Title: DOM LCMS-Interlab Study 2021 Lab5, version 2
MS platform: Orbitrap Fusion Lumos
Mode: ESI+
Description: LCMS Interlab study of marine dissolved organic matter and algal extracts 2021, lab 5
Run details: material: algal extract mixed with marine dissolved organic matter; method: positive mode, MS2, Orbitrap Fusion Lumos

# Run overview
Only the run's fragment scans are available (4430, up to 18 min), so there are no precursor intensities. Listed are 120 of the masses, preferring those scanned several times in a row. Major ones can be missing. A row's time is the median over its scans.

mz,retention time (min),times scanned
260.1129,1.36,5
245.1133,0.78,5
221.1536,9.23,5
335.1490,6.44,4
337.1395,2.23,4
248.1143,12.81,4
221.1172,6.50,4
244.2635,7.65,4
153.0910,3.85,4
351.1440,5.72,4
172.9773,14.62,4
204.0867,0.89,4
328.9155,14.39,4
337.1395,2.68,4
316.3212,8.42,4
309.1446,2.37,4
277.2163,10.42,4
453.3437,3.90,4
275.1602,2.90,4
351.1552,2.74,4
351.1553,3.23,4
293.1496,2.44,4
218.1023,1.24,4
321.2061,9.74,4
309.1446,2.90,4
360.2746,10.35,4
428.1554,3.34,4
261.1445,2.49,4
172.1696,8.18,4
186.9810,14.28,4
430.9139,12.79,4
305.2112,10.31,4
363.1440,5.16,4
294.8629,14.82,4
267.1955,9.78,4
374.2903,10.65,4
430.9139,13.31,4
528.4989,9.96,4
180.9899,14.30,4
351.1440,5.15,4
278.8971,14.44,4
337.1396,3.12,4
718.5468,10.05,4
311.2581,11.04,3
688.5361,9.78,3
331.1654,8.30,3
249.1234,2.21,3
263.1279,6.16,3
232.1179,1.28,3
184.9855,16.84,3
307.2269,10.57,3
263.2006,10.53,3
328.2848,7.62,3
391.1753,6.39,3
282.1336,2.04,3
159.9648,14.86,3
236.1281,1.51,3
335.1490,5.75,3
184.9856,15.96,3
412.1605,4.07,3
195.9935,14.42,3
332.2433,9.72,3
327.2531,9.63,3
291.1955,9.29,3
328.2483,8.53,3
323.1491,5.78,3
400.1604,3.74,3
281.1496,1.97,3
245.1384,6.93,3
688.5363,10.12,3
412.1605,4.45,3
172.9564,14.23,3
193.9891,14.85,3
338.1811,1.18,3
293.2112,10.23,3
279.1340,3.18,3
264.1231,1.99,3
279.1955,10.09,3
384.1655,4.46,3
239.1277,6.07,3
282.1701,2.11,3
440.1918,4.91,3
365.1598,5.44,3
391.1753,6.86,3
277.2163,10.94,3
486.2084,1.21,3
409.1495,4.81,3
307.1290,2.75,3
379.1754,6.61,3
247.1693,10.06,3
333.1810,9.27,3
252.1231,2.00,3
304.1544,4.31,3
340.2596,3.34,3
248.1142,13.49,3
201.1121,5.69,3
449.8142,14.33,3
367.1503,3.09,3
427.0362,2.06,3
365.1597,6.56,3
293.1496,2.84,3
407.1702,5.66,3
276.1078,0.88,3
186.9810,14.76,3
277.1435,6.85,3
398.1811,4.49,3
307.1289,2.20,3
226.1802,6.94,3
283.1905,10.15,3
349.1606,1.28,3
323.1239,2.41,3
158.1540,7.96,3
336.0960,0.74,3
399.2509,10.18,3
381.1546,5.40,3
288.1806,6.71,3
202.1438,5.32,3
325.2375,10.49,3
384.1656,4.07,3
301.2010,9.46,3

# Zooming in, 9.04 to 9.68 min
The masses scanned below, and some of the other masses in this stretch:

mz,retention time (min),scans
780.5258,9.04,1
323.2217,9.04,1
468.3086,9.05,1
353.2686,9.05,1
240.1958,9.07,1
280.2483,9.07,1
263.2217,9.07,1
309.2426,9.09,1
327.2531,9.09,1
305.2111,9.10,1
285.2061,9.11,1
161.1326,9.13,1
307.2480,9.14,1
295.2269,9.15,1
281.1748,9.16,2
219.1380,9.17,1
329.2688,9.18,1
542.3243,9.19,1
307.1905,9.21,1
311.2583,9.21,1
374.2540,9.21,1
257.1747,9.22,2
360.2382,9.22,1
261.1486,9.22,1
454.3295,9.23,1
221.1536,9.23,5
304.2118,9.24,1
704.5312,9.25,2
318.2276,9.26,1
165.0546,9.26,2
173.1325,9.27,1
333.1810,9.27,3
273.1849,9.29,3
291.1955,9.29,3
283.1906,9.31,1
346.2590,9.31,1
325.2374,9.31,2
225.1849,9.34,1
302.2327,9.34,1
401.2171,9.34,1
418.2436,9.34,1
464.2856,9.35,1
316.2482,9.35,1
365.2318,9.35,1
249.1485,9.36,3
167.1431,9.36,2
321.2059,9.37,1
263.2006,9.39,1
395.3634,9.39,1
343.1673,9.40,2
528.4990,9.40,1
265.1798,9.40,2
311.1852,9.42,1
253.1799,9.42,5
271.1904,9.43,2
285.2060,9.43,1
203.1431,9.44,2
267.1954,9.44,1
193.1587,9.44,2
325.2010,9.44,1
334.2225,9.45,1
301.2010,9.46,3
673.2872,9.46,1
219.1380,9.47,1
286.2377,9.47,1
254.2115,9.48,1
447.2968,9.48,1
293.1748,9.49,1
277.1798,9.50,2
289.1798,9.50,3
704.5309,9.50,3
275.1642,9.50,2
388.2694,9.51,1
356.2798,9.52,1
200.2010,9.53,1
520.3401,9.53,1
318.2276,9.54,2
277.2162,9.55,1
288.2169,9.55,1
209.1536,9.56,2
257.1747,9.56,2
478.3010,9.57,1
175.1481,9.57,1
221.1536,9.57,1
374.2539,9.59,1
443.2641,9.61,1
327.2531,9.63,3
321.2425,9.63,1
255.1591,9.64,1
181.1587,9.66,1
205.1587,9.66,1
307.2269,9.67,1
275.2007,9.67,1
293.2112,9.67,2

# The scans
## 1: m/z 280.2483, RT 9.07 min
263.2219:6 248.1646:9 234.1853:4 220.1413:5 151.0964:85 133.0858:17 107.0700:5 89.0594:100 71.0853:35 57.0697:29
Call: Tentatively 2-[2-(2-octoxyethoxy)ethoxy]ethanol, CCCCCCCCOCCOCCOCCO (C14H30O4, [M+NH4]+). Estimated probability 0.58. Likely class: Organooxygen compounds.
Ranked candidates for C14H30O4 [M+NH4]+:
  2-[2-(2-octoxyethoxy)ethoxy]ethanol, CCCCCCCCOCCOCCOCCO (58%)
  2-[2-[2-(2-ethylhexoxy)ethoxy]ethoxy]ethanol, CCCCC(CC)COCCOCCOCCO (3%)
  not listed (39%)
Annotated peaks:
  57.0697 C4H9+
  71.0853 C5H11+
  107.0700 C4H11O3+
  151.0964 C6H15O4+
  263.2219 C14H31O4+ loss of NH3

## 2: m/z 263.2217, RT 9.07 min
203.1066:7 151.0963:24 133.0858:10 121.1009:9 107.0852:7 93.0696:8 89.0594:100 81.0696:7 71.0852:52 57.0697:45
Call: Appears at about the same time as scan 1, and the two masses fit one molecule, C14H30O4, as [M+NH4]+ there and [M+H]+ here. [M+H]+ of C14H30O4; a weak lead is 2-[2-(2-octoxyethoxy)ethoxy]ethanol, CCCCCCCCOCCOCCOCCO or something close to it. Estimated probability 0.51. Likely class: Organooxygen compounds.
Ranked candidates for C14H30O4 [M+H]+:
  2-[2-(2-octoxyethoxy)ethoxy]ethanol, CCCCCCCCOCCOCCOCCO (37%)
  not listed (63%)
Annotated peaks:
  57.0697 C4H9+
  71.0852 C5H11+
  81.0696 C6H9+
  93.0696 C7H9+
  107.0852 C8H11+
  121.1009 C9H13+
  151.0963 C6H15O4+

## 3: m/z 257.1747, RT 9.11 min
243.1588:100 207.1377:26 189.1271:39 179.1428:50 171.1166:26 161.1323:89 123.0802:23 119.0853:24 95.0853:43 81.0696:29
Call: A weak lead: FA 13:2;O2 methyl ester, C14H24O4, [M+H]+. Estimated probability 0.56.
Annotated peaks:
  81.0696 C6H9+
  95.0853 C7H11+
  119.0853 C9H11+
  123.0802 C8H11O+
  161.1323 C12H17+
  171.1166 C13H15+
  179.1428 C12H19O+ loss of C2H6O3
  189.1271 C13H17O+
  207.1377 C13H19O2+
  243.1588 C13H23O4+ loss of CH2

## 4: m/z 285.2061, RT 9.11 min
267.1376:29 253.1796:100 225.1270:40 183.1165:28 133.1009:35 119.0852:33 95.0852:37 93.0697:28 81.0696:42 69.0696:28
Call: Ion C16H29O4+, likely [M+H]+ of C16H28O4; structure open. Estimated probability 0.78.
Annotated peaks:
  69.0696 C5H9+
  81.0696 C6H9+
  93.0697 C7H9+
  95.0852 C7H11+
  119.0852 C9H11+
  133.1009 C10H13+
  183.1165 C14H15+
  253.1796 C15H25O3+ loss of CH4O

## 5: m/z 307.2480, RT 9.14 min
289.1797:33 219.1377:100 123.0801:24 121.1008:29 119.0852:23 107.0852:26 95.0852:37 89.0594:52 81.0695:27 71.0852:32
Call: Ion C16H35O5+, likely [M+H]+ of C16H34O5; structure open. A better scan would help confirm this. Estimated probability 0.86.
Annotated peaks:
  71.0852 C5H11+
  81.0695 C6H9+
  89.0594 C4H9O2+
  95.0852 C7H11+
  107.0852 C8H11+
  119.0852 C9H11+
  121.1008 C9H13+
  123.0801 C8H11O+

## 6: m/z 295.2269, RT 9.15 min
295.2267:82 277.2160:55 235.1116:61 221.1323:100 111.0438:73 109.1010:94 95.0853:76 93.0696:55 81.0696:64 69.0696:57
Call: Ion formula C18H31O3+; adduct and structure open. Estimated probability 1.00.
Annotated peaks:
  69.0696 C5H9+
  81.0696 C6H9+
  93.0696 C7H9+
  95.0853 C7H11+
  109.1010 C8H13+
  111.0438 C6H7O2+
  277.2160 C18H29O2+ loss of H2O
  295.2267 C18H31O3+ precursor

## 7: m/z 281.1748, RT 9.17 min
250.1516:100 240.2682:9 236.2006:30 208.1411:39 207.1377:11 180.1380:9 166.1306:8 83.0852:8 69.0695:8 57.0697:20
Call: Ion formula probably C16H25O4+. Some main peaks are unassigned, so the spectrum may be mixed.

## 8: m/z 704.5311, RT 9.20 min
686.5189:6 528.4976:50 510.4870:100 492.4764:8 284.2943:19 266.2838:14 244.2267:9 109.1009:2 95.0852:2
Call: [M+H]+ of C38H73NO10; a weak lead is Alpha-Galactouronosylceramide II, CCCCCCCCCCCCCCCC(O)C(COC1OC(C(=O)O)C(O)C(O)C1O)NC(=O)C(O)CCCCCCCCCCCC or something close to it. Estimated probability 0.69. Likely class: Sphingolipids.
Annotated peaks:
  244.2267 C14H30NO2+
  266.2838 C18H36N+
  284.2943 C18H38NO+
  492.4764 C32H62NO2+
  510.4870 C32H64NO3+
  528.4976 C32H66NO4+
  686.5189 C38H72NO9+ loss of H2O

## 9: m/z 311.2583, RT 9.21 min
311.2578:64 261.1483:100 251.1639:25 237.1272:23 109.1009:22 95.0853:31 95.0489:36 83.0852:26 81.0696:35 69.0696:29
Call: Ion formula C19H35O3+; adduct and structure open. Estimated probability 0.92.
Annotated peaks:
  69.0696 C5H9+
  81.0696 C6H9+
  83.0852 C6H11+
  95.0489 C6H7O+
  95.0853 C7H11+
  109.1009 C8H13+
  311.2578 C19H35O3+ precursor

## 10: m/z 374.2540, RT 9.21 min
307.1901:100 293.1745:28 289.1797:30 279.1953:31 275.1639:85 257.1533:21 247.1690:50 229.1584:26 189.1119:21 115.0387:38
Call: [M+NH4]+ of C19H32O6; a weak lead is dimethyl 6,12-dioxoheptadecanedioate, COC(=O)CCCCC(=O)CCCCCC(=O)CCCCC(=O)OC or something close to it. Estimated probability 0.51. Likely class: Fatty Acyls.
Annotated peaks:
  115.0387 C5H7O3+
  189.1119 C9H17O4+
  229.1584 C16H21O+
  247.1690 C16H23O2+
  257.1533 C17H21O2+
  275.1639 C17H23O3+
  279.1953 C17H27O3+
  289.1797 C18H25O3+
  293.1745 C17H25O4+
  307.1901 C18H27O4+

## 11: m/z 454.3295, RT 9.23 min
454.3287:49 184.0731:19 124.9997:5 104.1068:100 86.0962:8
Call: Probably LPC O-14:0, C22H48NO6P, as [M+H]+. Estimated probability 0.79.
Annotated peaks:
  86.0962 C5H12N+
  104.1068 C5H14NO+
  124.9997 C2H6O4P+
  184.0731 C5H15NO4P+
  454.3287 C22H49NO6P+ precursor

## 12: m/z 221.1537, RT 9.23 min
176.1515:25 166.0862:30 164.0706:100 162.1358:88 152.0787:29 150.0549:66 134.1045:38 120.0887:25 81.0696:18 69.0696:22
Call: Elutes with scan 3, and the two masses fit one molecule, C14H24O4, as [M+H]+ there and [M+H-2H2O]+ here. So this ion is probably C14H21O2+.

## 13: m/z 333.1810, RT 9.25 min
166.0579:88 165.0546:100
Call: [M+H]+ of C18H24N2O4, probably Isoxaben, CCC(C)(CC)c1cc(NC(=O)c2c(OC)cccc2OC)on1. Estimated probability 0.85.
Ranked candidates for C18H24N2O4 [M+H]+:
  Isoxaben, CCC(C)(CC)c1cc(NC(=O)c2c(OC)cccc2OC)on1 (85%)
  not listed (15%)
Annotated peaks:
  165.0546 C9H9O3+

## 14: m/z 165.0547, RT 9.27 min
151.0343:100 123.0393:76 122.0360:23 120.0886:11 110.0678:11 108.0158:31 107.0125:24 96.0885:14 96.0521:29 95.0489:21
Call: Small ions: 95.0489 C6H7O+.

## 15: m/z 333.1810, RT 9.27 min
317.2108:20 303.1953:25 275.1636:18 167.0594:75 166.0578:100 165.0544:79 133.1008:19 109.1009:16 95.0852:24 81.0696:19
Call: Reads as calcium adduct ion (CaC12H29N4O4+). Estimated probability 0.52.

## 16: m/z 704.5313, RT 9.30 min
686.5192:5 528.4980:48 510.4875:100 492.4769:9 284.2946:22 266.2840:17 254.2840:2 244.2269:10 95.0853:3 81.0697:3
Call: [M+H]+ of C38H73NO10; a weak lead is Alpha-Galactouronosylceramide II, CCCCCCCCCCCCCCCC(O)C(COC1OC(C(=O)O)C(O)C(O)C1O)NC(=O)C(O)CCCCCCCCCCCC or something close to it. Estimated probability 0.70. Likely class: Sphingolipids.
Annotated peaks:
  244.2269 C14H30NO2+
  266.2840 C18H36N+
  284.2946 C18H38NO+
  492.4769 C32H62NO2+
  510.4875 C32H64NO3+
  528.4980 C32H66NO4+
  686.5192 C38H72NO9+ loss of H2O

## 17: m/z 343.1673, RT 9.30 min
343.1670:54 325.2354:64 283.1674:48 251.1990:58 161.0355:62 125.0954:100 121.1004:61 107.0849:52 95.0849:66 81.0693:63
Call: Small ions: 125.0954 C8H13O+, 121.1004 C9H13+, 107.0849 C8H11+, 95.0849 C7H11+, 81.0693 C6H9+.

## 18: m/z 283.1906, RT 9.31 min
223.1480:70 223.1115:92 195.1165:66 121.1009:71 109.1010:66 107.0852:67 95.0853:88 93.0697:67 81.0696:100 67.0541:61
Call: Ion formula probably C16H27O4+. Estimated probability 0.75.
Annotated peaks:
  67.0541 C5H7+
  81.0696 C6H9+
  93.0697 C7H9+
  95.0853 C7H11+
  107.0852 C8H11+
  109.1010 C8H13+
  121.1009 C9H13+
  195.1165 C15H15+

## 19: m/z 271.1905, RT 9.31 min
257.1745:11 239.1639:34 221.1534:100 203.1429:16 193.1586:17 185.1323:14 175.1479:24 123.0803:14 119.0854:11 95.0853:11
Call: A weak lead: FA 14:2;O2 methyl ester, C15H26O4, [M+H]+. Estimated probability 0.53.
Annotated peaks:
  95.0853 C7H11+
  119.0854 C9H11+
  123.0803 C8H11O+
  175.1479 C13H19+
  185.1323 C14H17+
  193.1586 C13H21O+ loss of C2H6O3
  203.1429 C14H19O+
  221.1534 C14H21O2+
  239.1639 C14H23O3+ loss of CH4O
  257.1745 C14H25O4+ loss of CH2

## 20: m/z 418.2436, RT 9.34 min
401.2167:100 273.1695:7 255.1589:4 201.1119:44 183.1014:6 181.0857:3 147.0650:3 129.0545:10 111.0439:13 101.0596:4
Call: [M+NH4]+ of C20H32O8, probably (AA-BD)2 cylic, O=C1CCCCC(=O)OCCCCOC(=O)CCCCC(=O)OCCCCO1. Estimated probability 0.70.
Ranked candidates for C20H32O8 [M+NH4]+:
  (AA-BD)2 cylic, O=C1CCCCC(=O)OCCCCOC(=O)CCCCC(=O)OCCCCO1 (70%)
  not listed (30%)
Annotated peaks:
  101.0596 C5H9O2+
  111.0439 C6H7O2+
  129.0545 C6H9O3+
  183.1014 C10H15O3+
  201.1119 C10H17O4+
  255.1589 C14H23O4+
  273.1695 C14H25O5+
  401.2167 C20H33O8+ loss of NH3

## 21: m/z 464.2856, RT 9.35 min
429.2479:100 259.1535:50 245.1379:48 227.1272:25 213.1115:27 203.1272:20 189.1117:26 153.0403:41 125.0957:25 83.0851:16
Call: Ion formula probably C22H42NO9+.
Annotated peaks:
  83.0851 C6H11+
  125.0957 C8H13O+
  189.1117 C9H17O4+
  203.1272 C10H19O4+
  213.1115 C11H17O4+
  227.1272 C12H19O4+
  245.1379 C12H21O5+
  259.1535 C13H23O5+
  429.2479 C22H37O8+ loss of H2O + NH3

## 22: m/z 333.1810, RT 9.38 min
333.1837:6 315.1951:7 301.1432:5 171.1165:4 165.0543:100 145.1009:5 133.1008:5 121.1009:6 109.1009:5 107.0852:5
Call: [M+H]+ of C18H24N2O4; probably Isoxaben, CCC(C)(CC)c1cc(NC(=O)c2c(OC)cccc2OC)on1 or a near isomer. Estimated probability 0.82.
Ranked candidates for C18H24N2O4 [M+H]+:
  Isoxaben, CCC(C)(CC)c1cc(NC(=O)c2c(OC)cccc2OC)on1 (18%)
  not listed (82%)
Annotated peaks:
  107.0852 C8H11+
  109.1009 C8H13+
  121.1009 C9H13+
  133.1008 C10H13+
  145.1009 C11H13+
  165.0543 C9H9O3+
  171.1165 C13H15+
  333.1837 C18H25N2O4+ precursor

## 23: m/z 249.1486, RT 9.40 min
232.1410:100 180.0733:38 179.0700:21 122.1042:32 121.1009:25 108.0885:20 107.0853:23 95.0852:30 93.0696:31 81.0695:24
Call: Ion C15H21O3+, likely [M+H]+ of C15H20O3; structure open. Some main peaks are unassigned, so the spectrum may be mixed.

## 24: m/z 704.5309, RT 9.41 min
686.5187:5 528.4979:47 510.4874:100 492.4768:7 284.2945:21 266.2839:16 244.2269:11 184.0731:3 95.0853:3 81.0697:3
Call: [M+H]+ of C38H73NO10; a weak lead is Alpha-Galactouronosylceramide II, CCCCCCCCCCCCCCCC(O)C(COC1OC(C(=O)O)C(O)C(O)C1O)NC(=O)C(O)CCCCCCCCCCCC or something close to it. Estimated probability 0.69. Likely class: Sphingolipids.
Annotated peaks:
  244.2269 C14H30NO2+
  266.2839 C18H36N+
  284.2945 C18H38NO+
  492.4768 C32H62NO2+
  510.4874 C32H64NO3+
  528.4979 C32H66NO4+
  686.5187 C38H72NO9+ loss of H2O

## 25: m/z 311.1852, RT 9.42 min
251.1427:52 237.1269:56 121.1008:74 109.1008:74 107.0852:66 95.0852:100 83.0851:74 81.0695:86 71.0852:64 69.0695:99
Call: Ion formula probably C17H27O5+. Estimated probability 0.87.
Annotated peaks:
  69.0695 C5H9+
  71.0852 C5H11+
  81.0695 C6H9+
  83.0851 C6H11+
  95.0852 C7H11+
  107.0852 C8H11+
  109.1008 C8H13+
  121.1008 C9H13+

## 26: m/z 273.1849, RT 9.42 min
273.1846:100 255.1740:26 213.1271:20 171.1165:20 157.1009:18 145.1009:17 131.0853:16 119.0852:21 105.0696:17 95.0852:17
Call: Ion formula C18H25O2+; adduct and structure open. Estimated probability 1.00.
Annotated peaks:
  95.0852 C7H11+
  105.0696 C8H9+
  119.0852 C9H11+
  131.0853 C10H11+
  145.1009 C11H13+
  157.1009 C12H13+
  171.1165 C13H15+
  213.1271 C15H17O+ loss of C3H8O
  255.1740 C18H23O+ loss of H2O
  273.1846 C18H25O2+ precursor

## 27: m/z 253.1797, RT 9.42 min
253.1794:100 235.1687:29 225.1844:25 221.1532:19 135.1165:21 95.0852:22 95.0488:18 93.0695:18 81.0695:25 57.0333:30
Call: Ion formula C15H25O3+; adduct and structure open. Estimated probability 1.00.
Annotated peaks:
  57.0333 C3H5O+
  81.0695 C6H9+
  93.0695 C7H9+
  95.0488 C6H7O+
  95.0852 C7H11+
  135.1165 C10H15+
  221.1532 C14H21O2+ loss of CH4O
  225.1844 C14H25O2+ loss of CO
  235.1687 C15H23O2+ loss of H2O
  253.1794 C15H25O3+ precursor

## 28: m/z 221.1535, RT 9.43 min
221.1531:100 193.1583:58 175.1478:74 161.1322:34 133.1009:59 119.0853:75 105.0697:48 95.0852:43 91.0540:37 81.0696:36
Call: This mass peaks at the same time as that of scan 3, and together they fit one molecule, C14H24O4, as [M+H]+ there and [M+H-2H2O]+ here. The ion is then C14H21O2+.
Annotated peaks:
  81.0696 C6H9+
  91.0540 C7H7+
  95.0852 C7H11+
  105.0697 C8H9+
  119.0853 C9H11+
  133.1009 C10H13+ loss of C4H8O2
  161.1322 C12H17+ loss of C2H4O2
  175.1478 C13H19+ loss of CH2O2
  193.1583 C13H21O+ loss of CO
  221.1531 C14H21O2+ precursor

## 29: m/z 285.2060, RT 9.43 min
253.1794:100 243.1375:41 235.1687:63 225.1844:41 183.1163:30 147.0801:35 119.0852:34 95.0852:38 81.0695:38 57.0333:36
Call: Ion C16H29O4+, likely [M+H]+ of C16H28O4; structure open. Estimated probability 0.81.
Annotated peaks:
  57.0333 C3H5O+
  81.0695 C6H9+
  95.0852 C7H11+
  119.0852 C9H11+
  147.0801 C10H11O+
  183.1163 C14H15+
  225.1844 C14H25O2+ loss of C2H4O2
  235.1687 C15H23O2+
  253.1794 C15H25O3+ loss of CH4O

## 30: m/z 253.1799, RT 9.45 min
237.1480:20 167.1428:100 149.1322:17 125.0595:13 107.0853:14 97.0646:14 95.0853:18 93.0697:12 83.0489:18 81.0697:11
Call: Ion formula C15H25O3+; adduct and structure open. Estimated probability 0.99.
Annotated peaks:
  81.0697 C6H9+
  83.0489 C5H7O+
  93.0697 C7H9+
  95.0853 C7H11+
  97.0646 C6H9O+
  107.0853 C8H11+
  125.0595 C7H9O2+
  149.1322 C11H17+
  167.1428 C11H19O+ loss of C4H6O2
  237.1480 C14H21O3+ loss of CH4

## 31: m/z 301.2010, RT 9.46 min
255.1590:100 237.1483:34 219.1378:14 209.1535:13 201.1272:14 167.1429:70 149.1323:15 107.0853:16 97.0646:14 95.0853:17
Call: Ion C16H29O5+, likely [M+H]+ of C16H28O5; structure open. Estimated probability 0.87.
Annotated peaks:
  95.0853 C7H11+
  97.0646 C6H9O+
  107.0853 C8H11+
  149.1323 C11H17+
  167.1429 C11H19O+
  201.1272 C14H17O+
  209.1535 C13H21O2+ loss of C3H8O3
  219.1378 C14H19O2+
  237.1483 C14H21O3+
  255.1590 C14H23O4+ loss of C2H6O

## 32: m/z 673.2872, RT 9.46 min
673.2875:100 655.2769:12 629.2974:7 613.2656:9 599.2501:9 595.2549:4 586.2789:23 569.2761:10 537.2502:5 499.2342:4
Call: Losses from the precursor: C2H4O2 to 613.2656. Candidate ion formulas, none certain: C39H42N2NaO7+, score 0.12.

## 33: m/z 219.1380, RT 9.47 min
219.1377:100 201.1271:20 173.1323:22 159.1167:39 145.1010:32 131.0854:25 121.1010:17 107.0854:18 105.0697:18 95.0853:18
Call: Ion formula C14H19O2+; adduct and structure open. Estimated probability 1.00.
Annotated peaks:
  95.0853 C7H11+
  105.0697 C8H9+
  107.0854 C8H11+
  121.1010 C9H13+ loss of C5H6O2
  131.0854 C10H11+ loss of C4H8O2
  145.1010 C11H13+ loss of C3H6O2
  159.1167 C12H15+ loss of C2H4O2
  173.1323 C13H17+ loss of CH2O2
  201.1271 C14H17O+ loss of H2O
  219.1377 C14H19O2+ precursor

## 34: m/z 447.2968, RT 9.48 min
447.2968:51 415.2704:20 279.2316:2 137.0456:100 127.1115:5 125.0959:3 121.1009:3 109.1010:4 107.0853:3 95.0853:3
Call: Losses from the precursor: CH4O to 415.2704. Candidate ion formulas, none certain: C24H39N4O4+, score 0.59. Top candidate: [M+H]+ of C24H38N4O4. If C24H39N4O4+: fragment formulas: 415.2704 C23H35N4O3+, 137.0456 C5H5N4O+, 127.1115 C8H15O+.

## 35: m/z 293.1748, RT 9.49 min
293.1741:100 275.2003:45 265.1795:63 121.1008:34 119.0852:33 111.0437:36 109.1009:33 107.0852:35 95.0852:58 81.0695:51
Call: Ion formula C17H25O4+; adduct and structure open. Estimated probability 1.00.
Annotated peaks:
  81.0695 C6H9+
  95.0852 C7H11+
  107.0852 C8H11+
  109.1009 C8H13+
  111.0437 C6H7O2+
  119.0852 C9H11+
  121.1008 C9H13+
  265.1795 C16H25O3+ loss of CO
  293.1741 C17H25O4+ precursor

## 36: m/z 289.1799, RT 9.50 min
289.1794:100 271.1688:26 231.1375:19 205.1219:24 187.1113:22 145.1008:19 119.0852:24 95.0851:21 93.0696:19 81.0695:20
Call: Ion formula C18H25O3+; adduct and structure open. May be an in-source fragment. Estimated probability 0.99.
Annotated peaks:
  81.0695 C6H9+
  93.0696 C7H9+
  95.0851 C7H11+
  119.0852 C9H11+
  145.1008 C11H13+
  187.1113 C13H15O+
  205.1219 C13H17O2+ loss of C5H8O
  231.1375 C15H19O2+ loss of C3H6O
  271.1688 C18H23O2+ loss of H2O
  289.1794 C18H25O3+ precursor

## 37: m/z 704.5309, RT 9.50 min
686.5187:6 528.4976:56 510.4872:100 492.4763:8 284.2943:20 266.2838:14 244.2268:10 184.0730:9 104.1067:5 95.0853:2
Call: [M+H]+ of C38H73NO10; a weak lead is Alpha-Galactouronosylceramide II, CCCCCCCCCCCCCCCC(O)C(COC1OC(C(=O)O)C(O)C(O)C1O)NC(=O)C(O)CCCCCCCCCCCC or something close to it. Estimated probability 0.69. Likely class: Sphingolipids.
Annotated peaks:
  104.1067 C5H14NO+
  244.2268 C14H30NO2+
  266.2838 C18H36N+
  284.2943 C18H38NO+
  492.4763 C32H62NO2+
  510.4872 C32H64NO3+
  528.4976 C32H66NO4+
  686.5187 C38H72NO9+ loss of H2O

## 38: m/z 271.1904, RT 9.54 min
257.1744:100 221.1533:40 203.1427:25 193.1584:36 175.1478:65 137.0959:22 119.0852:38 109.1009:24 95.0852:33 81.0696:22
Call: A weak lead: FA 14:2;O2 methyl ester, C15H26O4, [M+H]+. Estimated probability 0.55.
Annotated peaks:
  81.0696 C6H9+
  95.0852 C7H11+
  109.1009 C8H13+
  119.0852 C9H11+
  137.0959 C9H13O+
  175.1478 C13H19+
  193.1584 C13H21O+ loss of C2H6O3
  203.1427 C14H19O+
  221.1533 C14H21O2+
  257.1744 C14H25O4+ loss of CH2

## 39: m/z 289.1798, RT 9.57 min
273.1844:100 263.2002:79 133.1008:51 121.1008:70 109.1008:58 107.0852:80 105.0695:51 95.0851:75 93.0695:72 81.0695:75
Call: Ion formula C18H25O3+; adduct and structure open. May be an in-source fragment. Estimated probability 0.99.
Annotated peaks:
  81.0695 C6H9+
  93.0695 C7H9+
  95.0851 C7H11+
  105.0695 C8H9+
  107.0852 C8H11+
  109.1008 C8H13+
  121.1008 C9H13+
  133.1008 C10H13+

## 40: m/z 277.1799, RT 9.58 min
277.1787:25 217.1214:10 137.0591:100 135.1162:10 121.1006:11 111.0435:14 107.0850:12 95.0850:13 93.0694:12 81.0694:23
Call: Ion formula C17H25O3+; adduct and structure open. Estimated probability 1.00.
Annotated peaks:
  81.0694 C6H9+
  93.0694 C7H9+
  95.0850 C7H11+
  107.0850 C8H11+
  111.0435 C6H7O2+
  121.1006 C9H13+
  135.1162 C10H15+
  137.0591 C8H9O2+
  217.1214 C14H17O2+ loss of C3H8O
  277.1787 C17H25O3+ precursor

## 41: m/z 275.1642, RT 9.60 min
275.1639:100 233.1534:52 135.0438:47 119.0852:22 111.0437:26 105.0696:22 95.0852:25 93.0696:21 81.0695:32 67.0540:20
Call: Ion formula C17H23O3+; adduct and structure open. Estimated probability 1.00.
Annotated peaks:
  67.0540 C5H7+
  81.0695 C6H9+
  93.0696 C7H9+
  95.0852 C7H11+
  105.0696 C8H9+
  111.0437 C6H7O2+
  119.0852 C9H11+
  135.0438 C8H7O2+
  233.1534 C15H21O2+ loss of C2H2O
  275.1639 C17H23O3+ precursor

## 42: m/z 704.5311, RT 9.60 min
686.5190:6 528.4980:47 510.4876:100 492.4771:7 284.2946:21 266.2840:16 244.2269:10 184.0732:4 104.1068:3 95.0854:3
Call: [M+H]+ of C38H73NO10; a weak lead is Alpha-Galactouronosylceramide II, CCCCCCCCCCCCCCCC(O)C(COC1OC(C(=O)O)C(O)C(O)C1O)NC(=O)C(O)CCCCCCCCCCCC or something close to it. Estimated probability 0.69. Likely class: Sphingolipids.
Annotated peaks:
  244.2269 C14H30NO2+
  266.2840 C18H36N+
  284.2946 C18H38NO+
  492.4771 C32H62NO2+
  510.4876 C32H64NO3+
  528.4980 C32H66NO4+
  686.5190 C38H72NO9+ loss of H2O

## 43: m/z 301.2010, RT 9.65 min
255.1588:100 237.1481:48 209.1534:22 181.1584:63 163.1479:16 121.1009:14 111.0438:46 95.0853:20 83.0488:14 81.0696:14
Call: Ion C16H29O5+, likely [M+H]+ of C16H28O5; structure open. Estimated probability 0.86.
Annotated peaks:
  81.0696 C6H9+
  83.0488 C5H7O+
  95.0853 C7H11+
  111.0438 C6H7O2+
  121.1009 C9H13+
  163.1479 C12H19+
  181.1584 C12H21O+
  209.1534 C13H21O2+ loss of C3H8O3
  237.1481 C14H21O3+
  255.1588 C14H23O4+ loss of C2H6O

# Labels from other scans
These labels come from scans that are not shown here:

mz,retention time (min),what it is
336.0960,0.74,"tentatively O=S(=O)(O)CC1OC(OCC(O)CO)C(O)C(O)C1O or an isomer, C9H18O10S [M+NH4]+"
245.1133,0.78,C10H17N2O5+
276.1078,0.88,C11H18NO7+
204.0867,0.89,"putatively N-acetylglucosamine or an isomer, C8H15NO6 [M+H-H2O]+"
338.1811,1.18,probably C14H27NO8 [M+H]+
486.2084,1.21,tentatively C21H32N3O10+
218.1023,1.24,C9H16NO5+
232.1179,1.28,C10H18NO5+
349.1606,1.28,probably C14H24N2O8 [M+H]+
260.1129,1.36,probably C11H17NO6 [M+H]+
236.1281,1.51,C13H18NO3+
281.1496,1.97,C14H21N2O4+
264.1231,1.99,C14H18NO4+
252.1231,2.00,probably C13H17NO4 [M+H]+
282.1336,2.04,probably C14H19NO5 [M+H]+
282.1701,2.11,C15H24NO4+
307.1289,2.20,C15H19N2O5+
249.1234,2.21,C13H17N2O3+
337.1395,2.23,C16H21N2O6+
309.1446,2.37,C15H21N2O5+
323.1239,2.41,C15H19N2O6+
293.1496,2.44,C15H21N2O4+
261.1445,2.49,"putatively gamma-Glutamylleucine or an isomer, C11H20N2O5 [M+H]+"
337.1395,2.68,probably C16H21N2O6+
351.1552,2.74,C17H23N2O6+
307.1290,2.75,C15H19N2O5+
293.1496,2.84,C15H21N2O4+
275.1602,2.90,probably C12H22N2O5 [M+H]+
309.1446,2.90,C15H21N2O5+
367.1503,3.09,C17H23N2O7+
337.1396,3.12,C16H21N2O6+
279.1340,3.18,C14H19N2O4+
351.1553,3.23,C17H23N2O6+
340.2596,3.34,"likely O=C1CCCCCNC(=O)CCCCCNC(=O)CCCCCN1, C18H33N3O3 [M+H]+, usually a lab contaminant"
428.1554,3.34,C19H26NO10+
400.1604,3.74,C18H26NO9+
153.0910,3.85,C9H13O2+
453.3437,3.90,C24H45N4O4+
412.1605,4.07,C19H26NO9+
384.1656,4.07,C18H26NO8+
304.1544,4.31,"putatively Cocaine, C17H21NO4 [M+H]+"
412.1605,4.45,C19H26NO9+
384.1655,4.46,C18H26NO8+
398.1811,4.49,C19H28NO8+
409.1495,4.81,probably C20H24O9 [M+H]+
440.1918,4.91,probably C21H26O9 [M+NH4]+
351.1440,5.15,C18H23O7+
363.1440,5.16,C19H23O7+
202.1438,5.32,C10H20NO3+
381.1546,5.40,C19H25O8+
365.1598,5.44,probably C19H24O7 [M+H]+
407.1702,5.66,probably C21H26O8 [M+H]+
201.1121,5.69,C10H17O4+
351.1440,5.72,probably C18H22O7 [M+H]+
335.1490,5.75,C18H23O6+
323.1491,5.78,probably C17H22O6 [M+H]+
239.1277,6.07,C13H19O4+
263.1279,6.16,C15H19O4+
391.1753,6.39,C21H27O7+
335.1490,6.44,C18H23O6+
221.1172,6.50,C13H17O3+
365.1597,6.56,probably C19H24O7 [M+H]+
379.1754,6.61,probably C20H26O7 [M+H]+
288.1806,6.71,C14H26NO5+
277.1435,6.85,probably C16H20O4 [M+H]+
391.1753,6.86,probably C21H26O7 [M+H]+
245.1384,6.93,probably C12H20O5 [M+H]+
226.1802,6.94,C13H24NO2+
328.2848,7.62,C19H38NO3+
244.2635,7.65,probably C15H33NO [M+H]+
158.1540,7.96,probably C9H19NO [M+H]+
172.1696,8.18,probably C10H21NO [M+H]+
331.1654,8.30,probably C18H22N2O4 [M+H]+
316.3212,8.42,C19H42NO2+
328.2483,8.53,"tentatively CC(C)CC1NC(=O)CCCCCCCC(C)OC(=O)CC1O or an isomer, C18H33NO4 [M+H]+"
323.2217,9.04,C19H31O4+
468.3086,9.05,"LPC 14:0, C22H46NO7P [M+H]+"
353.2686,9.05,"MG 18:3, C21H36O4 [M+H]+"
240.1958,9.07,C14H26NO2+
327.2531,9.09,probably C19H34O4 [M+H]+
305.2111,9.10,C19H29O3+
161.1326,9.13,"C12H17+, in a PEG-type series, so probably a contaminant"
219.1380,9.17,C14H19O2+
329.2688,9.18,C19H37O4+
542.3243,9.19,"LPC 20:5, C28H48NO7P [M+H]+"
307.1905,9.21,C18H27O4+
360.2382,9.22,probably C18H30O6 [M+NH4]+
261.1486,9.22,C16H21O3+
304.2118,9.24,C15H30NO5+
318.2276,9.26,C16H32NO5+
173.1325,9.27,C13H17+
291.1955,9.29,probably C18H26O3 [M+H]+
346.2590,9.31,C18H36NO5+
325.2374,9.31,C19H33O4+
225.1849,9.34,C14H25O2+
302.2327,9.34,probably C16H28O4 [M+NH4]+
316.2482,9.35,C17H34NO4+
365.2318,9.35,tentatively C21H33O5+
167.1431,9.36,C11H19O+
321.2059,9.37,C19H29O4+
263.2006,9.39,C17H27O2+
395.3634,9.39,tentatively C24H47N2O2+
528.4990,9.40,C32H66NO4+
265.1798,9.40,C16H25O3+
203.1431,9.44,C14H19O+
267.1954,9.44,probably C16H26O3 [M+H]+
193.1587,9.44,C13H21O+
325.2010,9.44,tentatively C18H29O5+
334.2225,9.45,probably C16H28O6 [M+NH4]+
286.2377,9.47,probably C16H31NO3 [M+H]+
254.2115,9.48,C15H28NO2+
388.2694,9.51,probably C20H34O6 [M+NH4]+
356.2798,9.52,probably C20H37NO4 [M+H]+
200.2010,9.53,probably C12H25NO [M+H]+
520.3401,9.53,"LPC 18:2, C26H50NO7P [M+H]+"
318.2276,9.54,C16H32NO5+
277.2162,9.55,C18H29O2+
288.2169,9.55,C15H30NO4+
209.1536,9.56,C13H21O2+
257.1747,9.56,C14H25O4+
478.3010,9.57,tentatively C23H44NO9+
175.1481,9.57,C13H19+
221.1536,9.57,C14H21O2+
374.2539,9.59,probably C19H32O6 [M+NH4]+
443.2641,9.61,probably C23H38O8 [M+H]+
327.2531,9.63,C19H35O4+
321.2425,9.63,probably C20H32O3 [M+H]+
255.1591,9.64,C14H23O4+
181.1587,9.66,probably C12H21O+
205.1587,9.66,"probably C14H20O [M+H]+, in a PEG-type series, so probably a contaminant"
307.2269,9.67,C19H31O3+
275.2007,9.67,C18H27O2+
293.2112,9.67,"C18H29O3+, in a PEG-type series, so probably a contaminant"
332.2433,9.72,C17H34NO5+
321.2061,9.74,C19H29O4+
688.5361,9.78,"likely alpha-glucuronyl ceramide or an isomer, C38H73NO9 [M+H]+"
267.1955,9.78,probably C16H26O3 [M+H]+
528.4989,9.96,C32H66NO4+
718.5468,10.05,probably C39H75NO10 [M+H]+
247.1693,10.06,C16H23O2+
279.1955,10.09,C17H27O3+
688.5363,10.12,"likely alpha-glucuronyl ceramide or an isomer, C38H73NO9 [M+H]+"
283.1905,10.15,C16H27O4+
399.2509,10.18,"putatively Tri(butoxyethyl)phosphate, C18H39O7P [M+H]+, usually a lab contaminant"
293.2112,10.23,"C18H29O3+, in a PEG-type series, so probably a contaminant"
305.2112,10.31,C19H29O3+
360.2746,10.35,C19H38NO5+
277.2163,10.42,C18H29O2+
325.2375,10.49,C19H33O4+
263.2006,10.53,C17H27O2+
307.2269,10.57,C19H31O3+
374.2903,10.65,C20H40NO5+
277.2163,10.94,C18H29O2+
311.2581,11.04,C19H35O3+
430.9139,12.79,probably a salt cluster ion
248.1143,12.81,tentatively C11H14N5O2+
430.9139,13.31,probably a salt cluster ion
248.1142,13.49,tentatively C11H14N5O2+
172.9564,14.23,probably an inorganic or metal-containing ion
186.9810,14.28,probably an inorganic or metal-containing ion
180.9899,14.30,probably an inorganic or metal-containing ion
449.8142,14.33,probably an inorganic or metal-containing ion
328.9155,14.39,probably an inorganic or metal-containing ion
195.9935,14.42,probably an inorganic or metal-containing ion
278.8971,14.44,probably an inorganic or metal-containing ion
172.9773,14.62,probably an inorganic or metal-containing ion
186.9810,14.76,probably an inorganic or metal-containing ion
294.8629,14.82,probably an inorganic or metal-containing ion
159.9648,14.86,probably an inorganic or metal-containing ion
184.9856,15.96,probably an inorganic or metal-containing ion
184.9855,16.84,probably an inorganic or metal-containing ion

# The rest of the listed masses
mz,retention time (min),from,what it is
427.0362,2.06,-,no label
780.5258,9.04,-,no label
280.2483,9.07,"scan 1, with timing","probably [M+NH4]+ of the molecule that gives 263.2217 (tentatively 2-[2-(2-octoxyethoxy)ethoxy]ethanol or an isomer), usually a lab contaminant"
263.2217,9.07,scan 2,"tentatively 2-[2-(2-octoxyethoxy)ethoxy]ethanol or an isomer, C14H30O4 [M+H]+, usually a lab contaminant"
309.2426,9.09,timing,probably [M+H-H2O]+ of the molecule that gives 327.2531 (C19H34O4)
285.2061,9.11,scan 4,probably C16H28O4 [M+H]+
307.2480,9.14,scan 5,probably C16H34O5 [M+H]+
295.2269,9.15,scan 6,C18H31O3+
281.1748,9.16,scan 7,tentatively C16H25O4+ (the spectrum may be mixed)
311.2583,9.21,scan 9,C19H35O3+
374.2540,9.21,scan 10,"tentatively dimethyl 6,12-dioxoheptadecanedioate or an isomer, C19H32O6 [M+NH4]+"
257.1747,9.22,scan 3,"tentatively FA 13:2;O2 methyl ester, C14H24O4 [M+H]+"
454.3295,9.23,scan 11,"likely LPC O-14:0, C22H48NO6P [M+H]+"
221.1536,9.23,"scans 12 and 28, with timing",probably [M+H-2H2O]+ of the molecule that gives 257.1747 (tentatively FA 13:2;O2 methyl ester)
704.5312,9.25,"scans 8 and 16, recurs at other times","tentatively Alpha-Galactouronosylceramide II or an isomer, C38H73NO10 [M+H]+ (perhaps background, or a peak's tail)"
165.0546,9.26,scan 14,no label
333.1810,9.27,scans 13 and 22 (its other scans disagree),"likely Isoxaben, C18H24N2O4 [M+H]+"
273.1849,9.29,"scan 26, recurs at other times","C18H25O2+ (perhaps background, or a peak's tail)"
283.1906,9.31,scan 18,tentatively C16H27O4+
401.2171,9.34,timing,"probably [M+H]+ of the molecule that gives 418.2436 (likely (AA-BD)2 cylic), usually a lab contaminant"
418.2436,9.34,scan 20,"likely (AA-BD)2 cylic, C20H32O8 [M+NH4]+, usually a lab contaminant"
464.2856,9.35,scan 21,tentatively C22H42NO9+
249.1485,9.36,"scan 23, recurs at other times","probably C15H20O3 [M+H]+ (the spectrum may be mixed) (perhaps background, or a peak's tail)"
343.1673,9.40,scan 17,no label
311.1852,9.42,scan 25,tentatively C17H27O5+
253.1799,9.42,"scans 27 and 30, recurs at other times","C15H25O3+ (perhaps background, or a peak's tail)"
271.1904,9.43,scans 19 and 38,"tentatively FA 14:2;O2 methyl ester, C15H26O4 [M+H]+"
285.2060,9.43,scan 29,probably C16H28O4 [M+H]+
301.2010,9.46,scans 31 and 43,probably C16H28O5 [M+H]+
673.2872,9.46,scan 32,no label
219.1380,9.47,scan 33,C14H19O2+
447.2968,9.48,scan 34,no label
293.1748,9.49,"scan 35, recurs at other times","C17H25O4+ (perhaps background, or a peak's tail)"
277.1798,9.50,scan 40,C17H25O3+
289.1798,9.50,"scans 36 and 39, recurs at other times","C18H25O3+ (perhaps background, or a peak's tail)"
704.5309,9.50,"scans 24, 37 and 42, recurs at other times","tentatively Alpha-Galactouronosylceramide II or an isomer, C38H73NO10 [M+H]+ (perhaps background, or a peak's tail)"
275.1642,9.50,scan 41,C17H23O3+
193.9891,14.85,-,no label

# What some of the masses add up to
- At 9.07 min, 2 masses probably come from one molecule, tentatively 2-[2-(2-octoxyethoxy)ethoxy]ethanol or an isomer (C14H30O4), usually a lab contaminant: 263.2217 [M+H]+ and 280.2483 [M+NH4]+.
- At 9.09 min, 2 masses probably come from one molecule, C19H34O4: 327.2531 [M+H]+ and 309.2426 [M+H-H2O]+.
- At 9.22 min, 2 masses probably come from one molecule, tentatively FA 13:2;O2 methyl ester (C14H24O4): 257.1747 [M+H]+ and 221.1536 [M+H-2H2O]+.
- At 9.34 min, 2 masses probably come from one molecule, likely (AA-BD)2 cylic (C20H32O8), usually a lab contaminant: 418.2436 [M+NH4]+ and 401.2171 [M+H]+.